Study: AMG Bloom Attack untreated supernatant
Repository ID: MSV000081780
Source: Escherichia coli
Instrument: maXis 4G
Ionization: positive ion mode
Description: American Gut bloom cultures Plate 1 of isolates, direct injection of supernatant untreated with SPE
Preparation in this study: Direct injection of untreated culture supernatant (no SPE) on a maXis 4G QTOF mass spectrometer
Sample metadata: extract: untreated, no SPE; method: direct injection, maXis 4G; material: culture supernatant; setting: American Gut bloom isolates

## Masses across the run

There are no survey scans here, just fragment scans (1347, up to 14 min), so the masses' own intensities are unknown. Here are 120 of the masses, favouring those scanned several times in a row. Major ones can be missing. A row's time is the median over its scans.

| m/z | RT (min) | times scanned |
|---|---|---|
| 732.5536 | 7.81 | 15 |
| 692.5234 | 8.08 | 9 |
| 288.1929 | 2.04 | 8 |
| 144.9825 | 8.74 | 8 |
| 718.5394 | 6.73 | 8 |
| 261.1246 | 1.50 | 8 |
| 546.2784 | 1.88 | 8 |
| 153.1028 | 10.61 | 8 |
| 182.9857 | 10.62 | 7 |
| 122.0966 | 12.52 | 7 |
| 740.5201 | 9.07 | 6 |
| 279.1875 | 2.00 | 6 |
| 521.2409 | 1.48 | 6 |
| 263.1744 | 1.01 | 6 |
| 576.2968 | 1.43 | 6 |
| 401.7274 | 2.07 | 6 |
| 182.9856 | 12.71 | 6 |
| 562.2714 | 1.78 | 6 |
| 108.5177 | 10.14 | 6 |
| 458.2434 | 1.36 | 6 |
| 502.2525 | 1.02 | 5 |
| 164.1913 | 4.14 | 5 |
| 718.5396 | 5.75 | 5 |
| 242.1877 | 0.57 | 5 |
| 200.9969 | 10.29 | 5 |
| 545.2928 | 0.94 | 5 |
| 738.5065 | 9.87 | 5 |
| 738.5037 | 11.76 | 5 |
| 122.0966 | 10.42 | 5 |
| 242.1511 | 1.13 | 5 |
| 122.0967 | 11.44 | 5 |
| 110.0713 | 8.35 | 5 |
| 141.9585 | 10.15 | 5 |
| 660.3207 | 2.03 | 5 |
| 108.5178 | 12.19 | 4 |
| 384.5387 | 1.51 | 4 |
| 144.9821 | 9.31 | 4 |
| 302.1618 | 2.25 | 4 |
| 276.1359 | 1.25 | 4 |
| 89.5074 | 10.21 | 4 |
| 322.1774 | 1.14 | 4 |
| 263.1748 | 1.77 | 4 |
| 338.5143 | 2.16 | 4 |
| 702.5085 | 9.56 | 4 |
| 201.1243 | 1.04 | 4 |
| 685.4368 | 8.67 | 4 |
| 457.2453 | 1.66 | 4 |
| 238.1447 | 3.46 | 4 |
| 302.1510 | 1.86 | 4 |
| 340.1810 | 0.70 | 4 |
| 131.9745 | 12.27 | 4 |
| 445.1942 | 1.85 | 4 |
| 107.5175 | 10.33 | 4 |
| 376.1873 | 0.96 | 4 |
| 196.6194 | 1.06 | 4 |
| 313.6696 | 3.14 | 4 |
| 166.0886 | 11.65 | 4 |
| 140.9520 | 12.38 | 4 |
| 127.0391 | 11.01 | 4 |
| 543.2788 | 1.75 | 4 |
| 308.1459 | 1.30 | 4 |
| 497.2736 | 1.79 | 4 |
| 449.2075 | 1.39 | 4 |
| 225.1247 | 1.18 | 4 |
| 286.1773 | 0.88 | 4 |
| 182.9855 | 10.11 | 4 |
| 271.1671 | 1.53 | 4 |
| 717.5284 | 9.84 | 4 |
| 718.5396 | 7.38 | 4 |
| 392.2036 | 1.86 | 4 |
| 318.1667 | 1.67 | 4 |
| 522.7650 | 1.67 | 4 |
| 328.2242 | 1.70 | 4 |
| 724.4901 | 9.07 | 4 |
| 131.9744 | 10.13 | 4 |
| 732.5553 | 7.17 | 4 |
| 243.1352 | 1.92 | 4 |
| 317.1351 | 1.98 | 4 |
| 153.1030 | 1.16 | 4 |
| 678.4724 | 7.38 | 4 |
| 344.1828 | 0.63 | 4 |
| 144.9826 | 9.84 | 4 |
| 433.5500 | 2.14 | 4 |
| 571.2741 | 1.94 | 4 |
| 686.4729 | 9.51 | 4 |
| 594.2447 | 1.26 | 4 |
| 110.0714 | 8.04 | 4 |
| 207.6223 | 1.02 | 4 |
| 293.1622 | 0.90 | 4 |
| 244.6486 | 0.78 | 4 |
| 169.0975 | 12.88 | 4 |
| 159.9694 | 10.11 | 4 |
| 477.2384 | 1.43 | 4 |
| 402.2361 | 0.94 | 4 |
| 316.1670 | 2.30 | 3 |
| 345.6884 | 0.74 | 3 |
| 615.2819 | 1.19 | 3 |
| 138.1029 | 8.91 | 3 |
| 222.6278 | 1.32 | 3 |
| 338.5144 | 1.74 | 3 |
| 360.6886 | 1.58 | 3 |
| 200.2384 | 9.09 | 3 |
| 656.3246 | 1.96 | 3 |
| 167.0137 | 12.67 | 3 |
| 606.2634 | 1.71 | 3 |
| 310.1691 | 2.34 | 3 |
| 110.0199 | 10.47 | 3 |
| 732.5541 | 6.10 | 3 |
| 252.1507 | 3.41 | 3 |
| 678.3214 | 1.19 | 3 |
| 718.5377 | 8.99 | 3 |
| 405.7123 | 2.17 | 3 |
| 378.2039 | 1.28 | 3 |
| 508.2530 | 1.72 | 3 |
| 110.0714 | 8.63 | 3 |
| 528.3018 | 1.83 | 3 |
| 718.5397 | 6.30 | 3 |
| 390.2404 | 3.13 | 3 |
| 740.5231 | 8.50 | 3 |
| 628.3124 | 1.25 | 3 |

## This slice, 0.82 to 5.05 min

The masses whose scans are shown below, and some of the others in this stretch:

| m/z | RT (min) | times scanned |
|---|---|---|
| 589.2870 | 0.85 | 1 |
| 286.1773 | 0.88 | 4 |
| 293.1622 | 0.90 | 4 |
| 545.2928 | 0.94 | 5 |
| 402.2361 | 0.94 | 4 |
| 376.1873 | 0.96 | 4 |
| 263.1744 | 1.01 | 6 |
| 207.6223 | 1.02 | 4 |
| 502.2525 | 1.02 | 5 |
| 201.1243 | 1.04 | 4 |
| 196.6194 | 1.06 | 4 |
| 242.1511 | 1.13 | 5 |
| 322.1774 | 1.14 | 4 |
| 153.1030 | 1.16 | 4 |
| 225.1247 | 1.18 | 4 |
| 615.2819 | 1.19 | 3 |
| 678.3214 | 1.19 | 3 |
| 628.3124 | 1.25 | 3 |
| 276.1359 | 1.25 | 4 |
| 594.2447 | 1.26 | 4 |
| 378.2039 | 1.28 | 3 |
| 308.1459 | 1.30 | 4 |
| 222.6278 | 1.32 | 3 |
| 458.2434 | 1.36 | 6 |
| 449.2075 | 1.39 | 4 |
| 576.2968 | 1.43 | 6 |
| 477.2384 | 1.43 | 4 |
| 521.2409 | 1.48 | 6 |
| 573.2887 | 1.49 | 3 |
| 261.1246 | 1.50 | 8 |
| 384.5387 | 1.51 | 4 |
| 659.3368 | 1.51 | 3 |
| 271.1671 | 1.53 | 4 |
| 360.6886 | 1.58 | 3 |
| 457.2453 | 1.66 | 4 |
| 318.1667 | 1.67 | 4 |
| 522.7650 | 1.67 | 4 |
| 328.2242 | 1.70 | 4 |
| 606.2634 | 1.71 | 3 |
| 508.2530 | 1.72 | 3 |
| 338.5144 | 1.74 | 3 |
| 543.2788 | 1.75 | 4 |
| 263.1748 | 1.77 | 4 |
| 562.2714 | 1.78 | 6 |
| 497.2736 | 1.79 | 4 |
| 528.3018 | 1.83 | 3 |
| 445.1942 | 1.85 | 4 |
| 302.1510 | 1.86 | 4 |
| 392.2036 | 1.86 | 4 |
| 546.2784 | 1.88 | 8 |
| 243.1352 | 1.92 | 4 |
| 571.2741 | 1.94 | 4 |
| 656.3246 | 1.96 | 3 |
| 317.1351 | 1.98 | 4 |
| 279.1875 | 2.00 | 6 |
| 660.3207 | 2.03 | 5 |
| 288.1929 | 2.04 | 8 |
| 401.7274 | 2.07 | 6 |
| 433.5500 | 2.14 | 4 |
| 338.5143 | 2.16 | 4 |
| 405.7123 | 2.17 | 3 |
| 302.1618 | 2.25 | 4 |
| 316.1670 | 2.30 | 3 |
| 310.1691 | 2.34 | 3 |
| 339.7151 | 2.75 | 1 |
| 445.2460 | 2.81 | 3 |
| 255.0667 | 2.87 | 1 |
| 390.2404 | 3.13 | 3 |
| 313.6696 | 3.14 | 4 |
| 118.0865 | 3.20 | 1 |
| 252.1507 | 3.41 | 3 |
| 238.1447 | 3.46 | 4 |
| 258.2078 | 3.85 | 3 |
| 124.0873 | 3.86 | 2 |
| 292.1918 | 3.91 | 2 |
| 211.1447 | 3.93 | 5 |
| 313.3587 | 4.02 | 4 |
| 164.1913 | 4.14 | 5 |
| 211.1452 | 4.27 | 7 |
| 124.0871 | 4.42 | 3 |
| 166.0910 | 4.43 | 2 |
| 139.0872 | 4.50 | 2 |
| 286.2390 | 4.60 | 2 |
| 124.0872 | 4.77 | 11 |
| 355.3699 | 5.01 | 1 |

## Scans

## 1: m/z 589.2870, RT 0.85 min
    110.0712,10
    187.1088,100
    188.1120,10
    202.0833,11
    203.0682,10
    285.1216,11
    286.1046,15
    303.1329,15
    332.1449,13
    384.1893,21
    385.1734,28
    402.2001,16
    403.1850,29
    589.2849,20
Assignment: C24H41N6O11+; most likely C24H40N6O11 as [M+H]+. No structure assigned.
Peak assignments: 110.0712 C5H8N3+; 187.1088 C8H15N2O3+; 202.0833 C7H12N3O4+; 203.0682 C8H7N6O+; 286.1046 C11H16N3O6+; 332.1449 C13H22N3O7+; 384.1893 C16H26N5O6+; 589.2849 C24H41N6O11+ precursor

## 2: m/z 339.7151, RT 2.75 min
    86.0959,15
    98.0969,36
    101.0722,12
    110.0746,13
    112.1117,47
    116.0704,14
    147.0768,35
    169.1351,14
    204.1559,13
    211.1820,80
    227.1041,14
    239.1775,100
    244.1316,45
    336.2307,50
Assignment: Fragments with one fitting formula: 116.0704 C5H10NO2+, 112.1117 C7H14N+, 98.0969 C6H12N+, 86.0959 C5H12N+.

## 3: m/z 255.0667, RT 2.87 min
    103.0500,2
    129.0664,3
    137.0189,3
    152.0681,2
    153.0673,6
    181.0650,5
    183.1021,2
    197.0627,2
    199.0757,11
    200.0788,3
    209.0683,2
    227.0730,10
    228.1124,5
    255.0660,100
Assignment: Precursor loses C2H2O3 to 181.0650.

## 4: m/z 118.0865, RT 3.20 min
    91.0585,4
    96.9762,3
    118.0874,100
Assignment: Tentative composition C5H12NO2+. This scan alone may not settle the call.

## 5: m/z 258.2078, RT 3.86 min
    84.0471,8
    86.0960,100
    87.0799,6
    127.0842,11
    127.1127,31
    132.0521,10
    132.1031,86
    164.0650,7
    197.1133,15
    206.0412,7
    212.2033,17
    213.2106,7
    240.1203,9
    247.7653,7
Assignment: C14H28NO3+; most likely C14H27NO3 as [M+H]+. No structure assigned. This scan alone may not settle the call.
Peak assignments: 86.0960 C5H12N+; 87.0799 C5H11O+; 127.1127 C8H15O+
Possible structures for C14H27NO3 [M+H]+ (probability): 3-methyl-2-(octanoylamino)pentanoic acid, CCCCCCCC(=O)NC(C(=O)O)C(C)CC (in silico), p=8%; Leu-C8:0, CCCCCCCC(=O)NC(CC(C)C)C(=O)O, p=4%; something else, p=88%

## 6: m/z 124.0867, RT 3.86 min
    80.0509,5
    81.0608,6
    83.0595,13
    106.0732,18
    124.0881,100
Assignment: Tentative composition C6H10N3+.

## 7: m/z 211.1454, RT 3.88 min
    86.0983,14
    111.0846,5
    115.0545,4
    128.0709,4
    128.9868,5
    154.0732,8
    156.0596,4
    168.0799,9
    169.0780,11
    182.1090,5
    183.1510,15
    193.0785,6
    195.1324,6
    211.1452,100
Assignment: Tentative composition C11H19N2O2+.

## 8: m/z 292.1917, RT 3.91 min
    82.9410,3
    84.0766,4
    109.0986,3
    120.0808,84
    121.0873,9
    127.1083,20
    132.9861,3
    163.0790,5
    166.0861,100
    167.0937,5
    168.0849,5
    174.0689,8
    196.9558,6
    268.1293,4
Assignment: [M+H]+ of C17H25NO3; probably Phe-C8:0, CCCCCCCC(=O)NC(Cc1ccccc1)C(=O)O or a near isomer. This scan alone may not settle the call.
Peak assignments: 120.0808 C8H10N+; 166.0861 C9H12NO2+
Possible structures for C17H25NO3 [M+H]+ (probability): Phe-C8:0, CCCCCCCC(=O)NC(Cc1ccccc1)C(=O)O, p=38%; something else, p=62%

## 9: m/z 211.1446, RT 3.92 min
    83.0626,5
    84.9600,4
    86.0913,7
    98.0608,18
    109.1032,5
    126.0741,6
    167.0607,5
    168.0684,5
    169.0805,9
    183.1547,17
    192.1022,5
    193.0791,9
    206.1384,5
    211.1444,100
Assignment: [M+H]+ of C11H18N2O2; a weak lead is Cyclo(proline-leucine), CC(C)CC1NC(=O)C2CCCN2C1=O or something close to it.

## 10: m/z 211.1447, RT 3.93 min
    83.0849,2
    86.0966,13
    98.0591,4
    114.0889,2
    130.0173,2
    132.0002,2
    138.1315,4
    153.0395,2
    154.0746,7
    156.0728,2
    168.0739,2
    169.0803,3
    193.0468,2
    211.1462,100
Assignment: Tentative formulas, best first: C11H19N2O2+, score 0.19. Fragments with one fitting formula: 86.0966 C5H12N+, 83.0849 C6H11+. Often a marker: 86.0966 (leucine or isoleucine immonium); isomers are possible.

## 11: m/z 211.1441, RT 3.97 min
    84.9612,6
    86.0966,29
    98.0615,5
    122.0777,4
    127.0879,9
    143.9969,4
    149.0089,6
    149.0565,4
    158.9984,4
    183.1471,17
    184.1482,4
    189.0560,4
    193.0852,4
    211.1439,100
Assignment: The ion is C11H19N2O2+.

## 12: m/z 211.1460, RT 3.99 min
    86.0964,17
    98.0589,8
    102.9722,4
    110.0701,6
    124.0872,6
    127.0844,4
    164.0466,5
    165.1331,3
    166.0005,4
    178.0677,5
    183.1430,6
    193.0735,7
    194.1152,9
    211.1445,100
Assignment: The ion is C11H19N2O2+. This scan alone may not settle the call.

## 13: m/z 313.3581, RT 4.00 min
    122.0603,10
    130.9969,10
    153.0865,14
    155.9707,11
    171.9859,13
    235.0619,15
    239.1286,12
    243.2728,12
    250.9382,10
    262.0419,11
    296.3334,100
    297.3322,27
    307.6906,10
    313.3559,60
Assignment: Tentative composition C20H45N2+.

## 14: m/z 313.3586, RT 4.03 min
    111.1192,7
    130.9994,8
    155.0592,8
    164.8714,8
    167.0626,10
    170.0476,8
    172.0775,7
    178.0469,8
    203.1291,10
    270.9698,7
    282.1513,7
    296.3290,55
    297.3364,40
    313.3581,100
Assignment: Tentative composition C20H45N2+. This scan alone may not settle the call.

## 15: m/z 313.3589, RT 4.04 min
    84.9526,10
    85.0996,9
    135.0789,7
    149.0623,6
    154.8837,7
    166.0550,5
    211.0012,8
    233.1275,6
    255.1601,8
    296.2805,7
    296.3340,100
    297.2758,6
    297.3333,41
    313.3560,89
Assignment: Tentative composition C20H45N2+.

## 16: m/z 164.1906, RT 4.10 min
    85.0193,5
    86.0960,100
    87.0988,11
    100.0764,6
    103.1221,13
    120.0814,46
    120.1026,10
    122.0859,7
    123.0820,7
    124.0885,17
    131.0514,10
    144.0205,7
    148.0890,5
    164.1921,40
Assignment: No annotation.

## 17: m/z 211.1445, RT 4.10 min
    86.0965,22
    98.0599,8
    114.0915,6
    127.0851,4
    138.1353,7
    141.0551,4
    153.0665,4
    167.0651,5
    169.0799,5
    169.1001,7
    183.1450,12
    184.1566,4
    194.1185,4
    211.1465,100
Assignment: Precursor loses NH3 to 194.1185. Fragments with one fitting formula: 86.0965 C5H12N+. Often a marker: 86.0965 (leucine or isoleucine immonium); isomers are possible.

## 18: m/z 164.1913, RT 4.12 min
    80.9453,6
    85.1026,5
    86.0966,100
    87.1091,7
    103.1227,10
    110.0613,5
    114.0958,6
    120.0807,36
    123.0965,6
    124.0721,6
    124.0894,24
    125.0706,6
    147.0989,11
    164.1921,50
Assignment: Unknown.

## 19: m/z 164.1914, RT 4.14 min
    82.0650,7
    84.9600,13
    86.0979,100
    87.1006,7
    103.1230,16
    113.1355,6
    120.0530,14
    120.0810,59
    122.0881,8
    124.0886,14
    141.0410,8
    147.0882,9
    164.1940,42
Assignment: No annotation.

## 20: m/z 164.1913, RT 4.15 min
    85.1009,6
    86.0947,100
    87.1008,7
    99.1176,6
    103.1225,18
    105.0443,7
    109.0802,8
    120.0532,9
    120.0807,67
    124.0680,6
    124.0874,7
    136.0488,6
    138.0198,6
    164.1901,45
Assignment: Unassigned.

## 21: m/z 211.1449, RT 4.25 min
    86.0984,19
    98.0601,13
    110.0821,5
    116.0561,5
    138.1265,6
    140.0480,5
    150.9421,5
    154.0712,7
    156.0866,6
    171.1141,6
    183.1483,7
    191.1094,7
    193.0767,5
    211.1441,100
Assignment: The ion is C11H19N2O2+.

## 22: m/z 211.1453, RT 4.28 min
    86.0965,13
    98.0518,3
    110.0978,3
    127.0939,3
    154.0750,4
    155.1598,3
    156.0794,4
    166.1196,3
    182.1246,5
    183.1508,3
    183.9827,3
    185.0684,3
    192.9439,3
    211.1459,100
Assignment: C11H19N2O2+; most likely C11H18N2O2 as [M+H]+. No structure assigned.

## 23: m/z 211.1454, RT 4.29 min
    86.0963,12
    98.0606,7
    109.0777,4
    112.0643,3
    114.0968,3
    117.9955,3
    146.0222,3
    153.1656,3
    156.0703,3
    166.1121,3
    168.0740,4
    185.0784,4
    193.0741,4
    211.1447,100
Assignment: C11H19N2O2+; most likely C11H18N2O2 as [M+H]+. No structure assigned.

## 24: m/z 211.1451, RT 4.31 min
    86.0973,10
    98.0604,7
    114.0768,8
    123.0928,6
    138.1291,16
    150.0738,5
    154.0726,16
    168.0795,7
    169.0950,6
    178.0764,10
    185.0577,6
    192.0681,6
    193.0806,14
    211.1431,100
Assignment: The ion is C11H19N2O2+.

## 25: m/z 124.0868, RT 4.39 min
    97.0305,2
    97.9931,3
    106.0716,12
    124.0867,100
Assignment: Tentative composition C6H10N3+.

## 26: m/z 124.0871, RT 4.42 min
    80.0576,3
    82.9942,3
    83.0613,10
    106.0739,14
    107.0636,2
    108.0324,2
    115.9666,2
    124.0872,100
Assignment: The ion is C6H10N3+.

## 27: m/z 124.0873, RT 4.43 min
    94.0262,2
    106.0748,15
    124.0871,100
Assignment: The ion is C6H10N3+. This scan alone may not settle the call.

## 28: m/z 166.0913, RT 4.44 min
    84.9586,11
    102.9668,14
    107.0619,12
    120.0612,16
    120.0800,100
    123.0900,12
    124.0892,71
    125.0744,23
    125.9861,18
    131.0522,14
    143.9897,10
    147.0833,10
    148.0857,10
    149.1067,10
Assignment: No annotation.

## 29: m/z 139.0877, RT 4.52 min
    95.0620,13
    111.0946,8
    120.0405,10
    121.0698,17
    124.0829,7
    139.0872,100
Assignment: Tentative composition C7H11N2O+. This scan alone may not settle the call.

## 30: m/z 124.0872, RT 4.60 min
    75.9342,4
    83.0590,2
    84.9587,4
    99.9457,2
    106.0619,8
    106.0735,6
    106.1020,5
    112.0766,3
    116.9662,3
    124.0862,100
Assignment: The ion is C6H10N3+. This scan alone may not settle the call.

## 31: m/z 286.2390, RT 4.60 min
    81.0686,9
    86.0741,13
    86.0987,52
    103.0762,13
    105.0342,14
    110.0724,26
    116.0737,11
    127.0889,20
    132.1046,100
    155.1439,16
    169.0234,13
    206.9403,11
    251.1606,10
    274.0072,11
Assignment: The ion is C16H32NO3+. Some main peaks are unassigned, so the spectrum may be mixed.

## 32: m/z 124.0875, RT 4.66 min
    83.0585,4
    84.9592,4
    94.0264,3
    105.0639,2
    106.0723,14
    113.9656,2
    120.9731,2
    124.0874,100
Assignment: The ion is C6H10N3+. This scan alone may not settle the call.

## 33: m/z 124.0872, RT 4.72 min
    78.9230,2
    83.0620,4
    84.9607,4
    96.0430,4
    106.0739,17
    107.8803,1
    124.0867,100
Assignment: The ion is C6H10N3+. This scan alone may not settle the call.

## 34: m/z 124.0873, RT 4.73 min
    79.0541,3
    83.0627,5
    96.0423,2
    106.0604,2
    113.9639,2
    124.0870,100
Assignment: The ion is C6H10N3+.

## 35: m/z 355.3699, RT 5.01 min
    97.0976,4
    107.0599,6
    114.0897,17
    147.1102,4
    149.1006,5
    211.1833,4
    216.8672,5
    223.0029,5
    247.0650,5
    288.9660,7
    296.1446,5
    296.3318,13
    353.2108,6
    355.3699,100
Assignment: Fragments with one fitting formula: 107.0599 C6H7N2+.

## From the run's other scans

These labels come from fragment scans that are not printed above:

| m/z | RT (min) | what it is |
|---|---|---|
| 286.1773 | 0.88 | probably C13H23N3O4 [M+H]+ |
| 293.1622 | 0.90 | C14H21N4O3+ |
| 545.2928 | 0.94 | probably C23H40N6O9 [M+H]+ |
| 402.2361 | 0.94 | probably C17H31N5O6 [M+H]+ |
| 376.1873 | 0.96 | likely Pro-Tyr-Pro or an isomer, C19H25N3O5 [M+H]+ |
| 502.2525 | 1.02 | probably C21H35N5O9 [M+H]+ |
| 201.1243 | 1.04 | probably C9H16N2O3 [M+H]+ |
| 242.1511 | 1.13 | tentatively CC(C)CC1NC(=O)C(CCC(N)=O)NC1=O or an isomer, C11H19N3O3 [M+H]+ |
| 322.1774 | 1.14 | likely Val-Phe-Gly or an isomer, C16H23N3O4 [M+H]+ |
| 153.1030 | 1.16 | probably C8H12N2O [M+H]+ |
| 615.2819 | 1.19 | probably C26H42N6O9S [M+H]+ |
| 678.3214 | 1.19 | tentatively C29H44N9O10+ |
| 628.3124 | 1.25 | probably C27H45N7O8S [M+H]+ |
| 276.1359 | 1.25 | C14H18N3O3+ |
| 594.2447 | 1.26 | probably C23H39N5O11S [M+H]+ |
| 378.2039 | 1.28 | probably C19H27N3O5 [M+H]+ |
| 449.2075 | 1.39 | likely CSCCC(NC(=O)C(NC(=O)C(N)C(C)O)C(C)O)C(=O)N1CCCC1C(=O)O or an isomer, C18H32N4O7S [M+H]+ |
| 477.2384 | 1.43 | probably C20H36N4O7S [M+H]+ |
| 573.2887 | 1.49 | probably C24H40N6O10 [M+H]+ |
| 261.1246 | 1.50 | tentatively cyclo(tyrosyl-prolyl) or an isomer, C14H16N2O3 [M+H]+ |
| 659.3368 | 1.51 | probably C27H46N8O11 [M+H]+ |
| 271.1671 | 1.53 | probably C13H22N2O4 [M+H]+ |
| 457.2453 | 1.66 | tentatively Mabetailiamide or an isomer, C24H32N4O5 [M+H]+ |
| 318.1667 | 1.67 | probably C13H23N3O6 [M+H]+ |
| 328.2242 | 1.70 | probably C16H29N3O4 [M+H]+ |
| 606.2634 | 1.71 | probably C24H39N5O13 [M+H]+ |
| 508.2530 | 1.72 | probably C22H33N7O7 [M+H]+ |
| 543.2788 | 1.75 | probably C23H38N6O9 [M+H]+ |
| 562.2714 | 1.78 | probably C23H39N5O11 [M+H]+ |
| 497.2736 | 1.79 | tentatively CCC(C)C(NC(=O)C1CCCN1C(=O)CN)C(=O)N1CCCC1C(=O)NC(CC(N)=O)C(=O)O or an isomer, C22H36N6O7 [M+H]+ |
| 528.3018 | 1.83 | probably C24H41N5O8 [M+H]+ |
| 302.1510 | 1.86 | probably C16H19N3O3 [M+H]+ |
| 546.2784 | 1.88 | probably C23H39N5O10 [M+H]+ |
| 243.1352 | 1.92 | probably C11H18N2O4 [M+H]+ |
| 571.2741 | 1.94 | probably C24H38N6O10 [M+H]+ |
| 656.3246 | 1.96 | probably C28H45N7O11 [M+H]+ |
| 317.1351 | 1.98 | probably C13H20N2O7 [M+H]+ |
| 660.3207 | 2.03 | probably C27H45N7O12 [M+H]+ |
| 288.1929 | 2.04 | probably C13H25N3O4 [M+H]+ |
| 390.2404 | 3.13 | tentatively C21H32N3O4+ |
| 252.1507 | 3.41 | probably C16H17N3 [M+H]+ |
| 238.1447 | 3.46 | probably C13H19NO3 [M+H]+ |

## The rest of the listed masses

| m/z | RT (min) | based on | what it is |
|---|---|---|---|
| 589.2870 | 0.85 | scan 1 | probably C24H40N6O11 [M+H]+ |
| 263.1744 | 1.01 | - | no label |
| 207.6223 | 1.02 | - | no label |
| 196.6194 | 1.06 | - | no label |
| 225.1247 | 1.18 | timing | probably [M+H-NH3]+ of the molecule that gives 242.1511 (tentatively CC(C)CC1NC(=O)C(CCC(N)=O)NC1=O or an isomer) |
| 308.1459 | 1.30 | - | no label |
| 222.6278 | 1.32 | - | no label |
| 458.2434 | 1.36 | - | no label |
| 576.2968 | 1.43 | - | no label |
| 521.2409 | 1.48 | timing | probably [2M+H]+ of the molecule that gives 261.1246 (tentatively cyclo(tyrosyl-prolyl) or an isomer) |
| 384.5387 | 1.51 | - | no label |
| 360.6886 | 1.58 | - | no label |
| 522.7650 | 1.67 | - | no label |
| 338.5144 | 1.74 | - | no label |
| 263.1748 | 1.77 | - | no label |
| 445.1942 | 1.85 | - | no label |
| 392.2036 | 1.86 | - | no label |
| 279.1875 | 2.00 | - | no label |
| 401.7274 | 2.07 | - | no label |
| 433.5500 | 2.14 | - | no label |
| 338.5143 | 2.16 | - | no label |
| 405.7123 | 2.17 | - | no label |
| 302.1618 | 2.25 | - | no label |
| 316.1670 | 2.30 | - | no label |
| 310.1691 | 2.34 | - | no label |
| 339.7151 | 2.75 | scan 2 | no label |
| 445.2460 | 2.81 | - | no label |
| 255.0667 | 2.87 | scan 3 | no label |
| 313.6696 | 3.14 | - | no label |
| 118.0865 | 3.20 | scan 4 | tentatively C5H12NO2+ |
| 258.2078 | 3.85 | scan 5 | probably C14H27NO3 [M+H]+ |
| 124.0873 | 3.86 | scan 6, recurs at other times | tentatively C6H10N3+ (perhaps background, or a peak's tail) |
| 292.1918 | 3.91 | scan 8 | likely Phe-C8:0 or an isomer, C17H25NO3 [M+H]+ |
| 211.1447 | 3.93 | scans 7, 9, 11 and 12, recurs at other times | tentatively Cyclo(proline-leucine) or an isomer, C11H18N2O2 [M+H]+ (perhaps background, or a peak's tail) |
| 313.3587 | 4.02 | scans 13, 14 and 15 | tentatively C20H45N2+ |
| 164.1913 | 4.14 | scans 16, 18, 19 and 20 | no label |
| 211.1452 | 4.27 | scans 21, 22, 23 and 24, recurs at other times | probably C11H18N2O2 [M+H]+ (perhaps background, or a peak's tail) |
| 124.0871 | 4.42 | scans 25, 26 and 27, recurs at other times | tentatively C6H10N3+ (perhaps background, or a peak's tail) |
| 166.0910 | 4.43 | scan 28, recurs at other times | no label (perhaps background, or a peak's tail) |
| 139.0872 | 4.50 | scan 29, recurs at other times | tentatively C7H11N2O+ (perhaps background, or a peak's tail) |
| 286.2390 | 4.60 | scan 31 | probably C16H32NO3+ (the spectrum may be mixed) |
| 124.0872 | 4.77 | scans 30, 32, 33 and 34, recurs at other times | probably C6H10N3+ (perhaps background, or a peak's tail) |
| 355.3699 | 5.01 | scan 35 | no label |

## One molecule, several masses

- At 1.13 min, 2 masses probably come from one molecule, tentatively CC(C)CC1NC(=O)C(CCC(N)=O)NC1=O or an isomer (C11H19N3O3): 242.1511 [M+H]+ and 225.1247 [M+H-NH3]+.
- At 1.50 min, 2 masses probably come from one molecule, tentatively cyclo(tyrosyl-prolyl) or an isomer (C14H16N2O3): 261.1246 [M+H]+ and 521.2409 [2M+H]+.